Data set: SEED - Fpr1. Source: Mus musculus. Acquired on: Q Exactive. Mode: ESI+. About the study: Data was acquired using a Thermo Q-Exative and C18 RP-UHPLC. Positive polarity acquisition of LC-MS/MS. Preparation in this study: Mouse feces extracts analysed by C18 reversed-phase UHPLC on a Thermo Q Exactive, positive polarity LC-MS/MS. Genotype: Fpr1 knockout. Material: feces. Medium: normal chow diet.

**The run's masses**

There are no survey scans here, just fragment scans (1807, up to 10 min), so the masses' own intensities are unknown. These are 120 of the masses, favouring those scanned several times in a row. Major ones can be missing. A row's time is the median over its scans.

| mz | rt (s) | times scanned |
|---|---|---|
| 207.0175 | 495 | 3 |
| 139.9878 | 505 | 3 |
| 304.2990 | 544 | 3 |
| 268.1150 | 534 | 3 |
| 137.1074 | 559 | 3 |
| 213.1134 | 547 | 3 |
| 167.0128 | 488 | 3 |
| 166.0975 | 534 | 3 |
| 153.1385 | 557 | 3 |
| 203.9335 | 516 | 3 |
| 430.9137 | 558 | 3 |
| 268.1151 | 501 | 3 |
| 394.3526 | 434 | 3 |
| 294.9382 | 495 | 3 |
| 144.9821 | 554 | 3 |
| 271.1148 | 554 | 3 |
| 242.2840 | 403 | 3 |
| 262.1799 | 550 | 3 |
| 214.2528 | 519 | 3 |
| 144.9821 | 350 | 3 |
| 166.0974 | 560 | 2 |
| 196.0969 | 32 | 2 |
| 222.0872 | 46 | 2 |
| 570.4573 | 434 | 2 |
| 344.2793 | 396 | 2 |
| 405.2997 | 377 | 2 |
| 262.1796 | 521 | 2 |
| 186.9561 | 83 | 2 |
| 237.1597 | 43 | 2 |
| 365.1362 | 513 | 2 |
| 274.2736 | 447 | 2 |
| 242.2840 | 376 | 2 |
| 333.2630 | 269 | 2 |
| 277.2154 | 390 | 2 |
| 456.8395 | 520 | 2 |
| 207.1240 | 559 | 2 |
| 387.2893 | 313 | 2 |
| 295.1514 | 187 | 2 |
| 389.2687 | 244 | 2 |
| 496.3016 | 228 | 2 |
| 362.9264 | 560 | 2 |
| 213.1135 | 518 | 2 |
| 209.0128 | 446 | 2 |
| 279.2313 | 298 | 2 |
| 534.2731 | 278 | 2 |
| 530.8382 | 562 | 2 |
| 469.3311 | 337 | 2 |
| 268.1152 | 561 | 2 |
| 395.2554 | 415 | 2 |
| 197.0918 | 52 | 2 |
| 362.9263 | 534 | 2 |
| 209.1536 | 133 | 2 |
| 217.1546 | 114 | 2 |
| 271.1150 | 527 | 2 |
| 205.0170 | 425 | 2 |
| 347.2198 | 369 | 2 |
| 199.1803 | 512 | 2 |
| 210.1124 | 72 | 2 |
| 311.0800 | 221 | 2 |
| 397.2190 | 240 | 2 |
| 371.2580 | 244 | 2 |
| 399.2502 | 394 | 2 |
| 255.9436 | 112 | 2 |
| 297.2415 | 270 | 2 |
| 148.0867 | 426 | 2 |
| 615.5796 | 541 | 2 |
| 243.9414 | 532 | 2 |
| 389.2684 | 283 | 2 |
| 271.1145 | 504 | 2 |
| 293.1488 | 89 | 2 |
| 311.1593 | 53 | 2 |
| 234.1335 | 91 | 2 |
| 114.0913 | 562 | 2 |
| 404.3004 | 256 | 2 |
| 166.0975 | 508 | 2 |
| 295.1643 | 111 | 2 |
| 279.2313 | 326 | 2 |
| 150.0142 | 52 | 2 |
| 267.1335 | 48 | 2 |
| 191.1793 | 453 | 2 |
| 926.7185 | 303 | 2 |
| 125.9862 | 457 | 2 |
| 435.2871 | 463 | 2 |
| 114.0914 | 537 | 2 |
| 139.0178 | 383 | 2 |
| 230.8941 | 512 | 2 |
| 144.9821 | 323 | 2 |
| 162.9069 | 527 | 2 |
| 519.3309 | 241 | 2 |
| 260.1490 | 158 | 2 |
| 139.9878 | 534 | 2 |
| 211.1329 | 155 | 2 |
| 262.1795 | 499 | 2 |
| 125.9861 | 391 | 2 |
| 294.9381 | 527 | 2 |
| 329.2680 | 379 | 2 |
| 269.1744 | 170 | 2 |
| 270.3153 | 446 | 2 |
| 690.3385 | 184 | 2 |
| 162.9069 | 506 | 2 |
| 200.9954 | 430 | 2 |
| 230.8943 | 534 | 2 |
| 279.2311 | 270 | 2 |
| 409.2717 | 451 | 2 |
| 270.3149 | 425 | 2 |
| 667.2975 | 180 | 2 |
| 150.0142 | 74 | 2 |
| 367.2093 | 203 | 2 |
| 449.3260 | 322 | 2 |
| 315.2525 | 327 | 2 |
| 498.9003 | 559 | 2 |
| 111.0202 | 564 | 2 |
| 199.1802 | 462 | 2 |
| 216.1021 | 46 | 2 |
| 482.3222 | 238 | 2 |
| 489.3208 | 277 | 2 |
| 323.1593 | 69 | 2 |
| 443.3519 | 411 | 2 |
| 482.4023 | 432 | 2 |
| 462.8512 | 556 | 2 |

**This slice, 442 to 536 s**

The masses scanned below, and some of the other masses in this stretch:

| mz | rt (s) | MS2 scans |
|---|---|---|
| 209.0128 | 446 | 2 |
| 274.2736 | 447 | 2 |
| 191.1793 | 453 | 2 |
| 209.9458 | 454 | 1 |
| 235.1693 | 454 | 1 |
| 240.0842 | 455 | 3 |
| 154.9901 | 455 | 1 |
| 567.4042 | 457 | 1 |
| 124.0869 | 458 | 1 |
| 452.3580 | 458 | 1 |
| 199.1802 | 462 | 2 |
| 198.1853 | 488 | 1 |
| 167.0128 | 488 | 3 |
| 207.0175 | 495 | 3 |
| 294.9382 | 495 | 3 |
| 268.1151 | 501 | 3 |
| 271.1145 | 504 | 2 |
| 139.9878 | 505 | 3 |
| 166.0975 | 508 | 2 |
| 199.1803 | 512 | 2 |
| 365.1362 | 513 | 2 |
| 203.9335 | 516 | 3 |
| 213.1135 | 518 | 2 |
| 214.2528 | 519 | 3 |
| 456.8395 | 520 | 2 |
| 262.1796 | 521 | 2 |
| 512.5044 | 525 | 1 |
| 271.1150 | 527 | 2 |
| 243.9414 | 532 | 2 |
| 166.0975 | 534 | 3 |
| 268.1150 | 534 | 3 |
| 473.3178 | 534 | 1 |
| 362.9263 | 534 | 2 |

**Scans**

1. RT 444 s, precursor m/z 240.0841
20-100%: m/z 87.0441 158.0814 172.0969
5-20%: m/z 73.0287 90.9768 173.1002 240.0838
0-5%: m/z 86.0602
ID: Tentative composition C9H15NNaO5+. Another ion of the same compound would help confirm this.
Fragment ions:
  73.0287 C3H5O2+
  86.0602 C4H8NO+
  87.0441 C4H7O2+
  158.0814 C7H12NO3+
  172.0969 C8H14NO3+
  240.0838 precursor

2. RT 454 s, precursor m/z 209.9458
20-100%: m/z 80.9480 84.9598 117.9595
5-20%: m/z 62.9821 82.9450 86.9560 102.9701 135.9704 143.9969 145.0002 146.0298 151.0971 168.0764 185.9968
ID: Reads as inorganic or metal-containing ion.

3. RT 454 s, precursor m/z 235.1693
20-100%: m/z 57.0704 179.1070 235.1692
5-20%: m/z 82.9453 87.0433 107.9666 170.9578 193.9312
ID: Tentatively 3,5-Ditert-butyl-4-hydroxybenzaldehyde, CC(C)(C)c1cc(C=O)cc(C(C)(C)C)c1O (C15H22O2, [M+H]+).
Ranked candidates for C15H22O2 [M+H]+:
  3,5-Ditert-butyl-4-hydroxybenzaldehyde, CC(C)(C)c1cc(C=O)cc(C(C)(C)C)c1O, p=0.66
  3,5-Di-tert-butylsalicylaldehyde, CC(C)(C)c1cc(C=O)c(O)c(C(C)(C)C)c1, p=0.19
  3,5-Di-tert-butylbenzoic acid, CC(C)(C)c1cc(C(=O)O)cc(C(C)(C)C)c1, p=0.03
  something else, p=0.12
Fragment ions:
  57.0704 C4H9+
  87.0433 C4H7O2+
  179.1070 C11H15O2+
  235.1692 precursor

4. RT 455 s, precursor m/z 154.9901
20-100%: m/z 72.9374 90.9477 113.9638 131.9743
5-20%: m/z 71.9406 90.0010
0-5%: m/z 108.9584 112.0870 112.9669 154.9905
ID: Reads as inorganic or metal-containing ion.

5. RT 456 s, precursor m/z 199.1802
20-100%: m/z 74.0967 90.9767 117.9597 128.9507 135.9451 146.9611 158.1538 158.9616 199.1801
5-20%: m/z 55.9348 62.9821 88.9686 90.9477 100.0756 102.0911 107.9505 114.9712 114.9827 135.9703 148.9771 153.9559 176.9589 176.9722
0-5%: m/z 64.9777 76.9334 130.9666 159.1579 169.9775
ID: Tentative composition C11H23N2O+. Some main peaks are unassigned, so the spectrum may be mixed.

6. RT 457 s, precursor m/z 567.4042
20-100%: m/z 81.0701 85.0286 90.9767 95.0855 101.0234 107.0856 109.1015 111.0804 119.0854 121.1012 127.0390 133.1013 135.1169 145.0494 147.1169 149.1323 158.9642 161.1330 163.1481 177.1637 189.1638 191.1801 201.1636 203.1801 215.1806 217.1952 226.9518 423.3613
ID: The ion is C36H55O5+.
Fragment ions:
  81.0701 C6H9+
  85.0286 C4H5O2+
  95.0855 C7H11+
  101.0234 C4H5O3+
  107.0856 C8H11+
  109.1015 C8H13+
  111.0804 C7H11O+
  119.0854 C9H11+
  121.1012 C9H13+
  127.0390 C6H7O3+
  133.1013 C10H13+
  135.1169 C10H15+
  145.0494 C6H9O4+
  147.1169 C11H15+
  149.1323 C11H17+
  161.1330 C12H17+
  163.1481 C12H19+
  177.1637 C13H21+
  189.1638 C14H21+
  191.1801 C14H23+
  201.1636 C15H21+
  203.1801 C15H23+
  217.1952 C16H25+
  423.3613 C30H47O+

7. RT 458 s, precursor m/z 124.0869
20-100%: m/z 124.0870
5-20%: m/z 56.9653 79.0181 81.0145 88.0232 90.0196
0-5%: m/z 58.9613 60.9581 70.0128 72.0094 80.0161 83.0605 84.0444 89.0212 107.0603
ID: Tentative composition C6H10N3+.

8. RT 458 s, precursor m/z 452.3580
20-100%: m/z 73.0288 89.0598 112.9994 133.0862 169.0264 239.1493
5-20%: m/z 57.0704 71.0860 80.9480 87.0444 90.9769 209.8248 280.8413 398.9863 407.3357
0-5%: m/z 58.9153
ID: Tentative composition C23H50NO7+.
Ranked candidates for C23H46O7 [M+NH4]+:
  C=CCCCCCCCCCOCCOCCOCCOCCOCCOCCO, p=0.09
  CCCCCCCCCCCCC(=O)OCCOCCOCCOCCOCCO (in silico), p=0.05
  something else, p=0.86
Fragment ions:
  57.0704 C4H9+
  71.0860 C5H11+
  73.0288 C3H5O2+
  87.0444 C4H7O2+
  89.0598 C4H9O2+
  133.0862 C6H13O3+
  239.1493 C10H23O6+
  407.3357 C22H47O6+

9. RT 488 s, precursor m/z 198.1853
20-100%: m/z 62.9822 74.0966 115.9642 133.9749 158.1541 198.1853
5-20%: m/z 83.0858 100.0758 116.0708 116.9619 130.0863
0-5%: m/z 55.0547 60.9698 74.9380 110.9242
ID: Likely formula C12H23NO ([M+H]+, ion C12H24NO+).

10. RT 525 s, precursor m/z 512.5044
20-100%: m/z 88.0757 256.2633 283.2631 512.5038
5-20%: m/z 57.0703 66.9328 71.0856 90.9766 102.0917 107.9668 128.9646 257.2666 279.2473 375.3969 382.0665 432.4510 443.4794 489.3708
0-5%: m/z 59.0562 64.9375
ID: The ion is C32H66NO3+. This scan alone may not settle the call.
Fragment ions:
  57.0703 C4H9+
  71.0856 C5H11+
  256.2633 C16H34NO+
  283.2631 C18H35O2+
  512.5038 precursor

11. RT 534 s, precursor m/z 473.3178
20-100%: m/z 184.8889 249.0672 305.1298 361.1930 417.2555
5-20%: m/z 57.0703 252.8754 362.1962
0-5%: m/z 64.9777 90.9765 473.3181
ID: Likely formula C29H45O3P ([M+H]+, ion C29H46O3P+).
Ranked candidates for C29H45O3P [M+H]+:
  CC(C)(C)c1ccc(OP(C)(=O)Oc2ccc(C(C)(C)C)cc2C(C)(C)C)c(C(C)(C)C)c1, p=0.25
  bis(2,4-ditert-butylphenyl) methyl phosphite, COP(Oc1ccc(C(C)(C)C)cc1C(C)(C)C)Oc1ccc(C(C)(C)C)cc1C(C)(C)C, p=0.14
  Cc1cc(C(C)(C)C)c(OP(O)Oc2ccc(C(C)(C)C)cc2C(C)(C)C)c(C(C)(C)C)c1, p=0.11
  something else, p=0.50
Fragment ions:
  57.0703 C4H9+
  249.0672 C13H14O3P+
  305.1298 C17H22O3P+
  361.1930 C21H30O3P+
  417.2555 C25H38O3P+
  473.3181 precursor

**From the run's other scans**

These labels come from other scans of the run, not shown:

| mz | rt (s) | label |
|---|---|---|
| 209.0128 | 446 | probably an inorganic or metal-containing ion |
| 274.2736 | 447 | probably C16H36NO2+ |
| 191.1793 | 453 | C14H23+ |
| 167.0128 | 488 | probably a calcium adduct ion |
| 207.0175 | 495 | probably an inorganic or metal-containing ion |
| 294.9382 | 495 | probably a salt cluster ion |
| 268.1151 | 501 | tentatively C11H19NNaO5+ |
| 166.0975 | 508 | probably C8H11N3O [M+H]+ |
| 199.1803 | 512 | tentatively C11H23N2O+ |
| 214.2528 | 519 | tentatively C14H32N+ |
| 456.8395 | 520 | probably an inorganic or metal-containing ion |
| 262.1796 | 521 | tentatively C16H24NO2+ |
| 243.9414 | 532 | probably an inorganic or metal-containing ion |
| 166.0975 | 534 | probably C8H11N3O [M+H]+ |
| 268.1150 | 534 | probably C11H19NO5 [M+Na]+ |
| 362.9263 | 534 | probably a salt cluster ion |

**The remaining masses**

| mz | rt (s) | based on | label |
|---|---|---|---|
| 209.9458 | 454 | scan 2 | probably an inorganic or metal-containing ion |
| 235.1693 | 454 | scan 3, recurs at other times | tentatively 3,5-Ditert-butyl-4-hydroxybenzaldehyde, C15H22O2 [M+H]+, usually a lab contaminant (perhaps background, or a peak's tail) |
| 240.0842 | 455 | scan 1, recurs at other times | tentatively C9H15NNaO5+ (perhaps background, or a peak's tail) |
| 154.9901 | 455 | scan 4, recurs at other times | probably an inorganic or metal-containing ion (perhaps background, or a peak's tail) |
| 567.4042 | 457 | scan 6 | C36H55O5+ |
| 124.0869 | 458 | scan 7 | tentatively C6H10N3+ |
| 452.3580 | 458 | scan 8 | tentatively C23H50NO7+ |
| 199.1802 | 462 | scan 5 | tentatively C11H23N2O+ (the spectrum may be mixed) |
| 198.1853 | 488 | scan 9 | probably C12H23NO [M+H]+ |
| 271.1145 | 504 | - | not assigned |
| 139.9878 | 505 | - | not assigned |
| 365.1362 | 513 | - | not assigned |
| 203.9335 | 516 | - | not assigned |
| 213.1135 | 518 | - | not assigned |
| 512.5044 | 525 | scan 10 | probably C32H66NO3+ |
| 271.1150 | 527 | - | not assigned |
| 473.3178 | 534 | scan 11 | probably C29H45O3P [M+H]+ |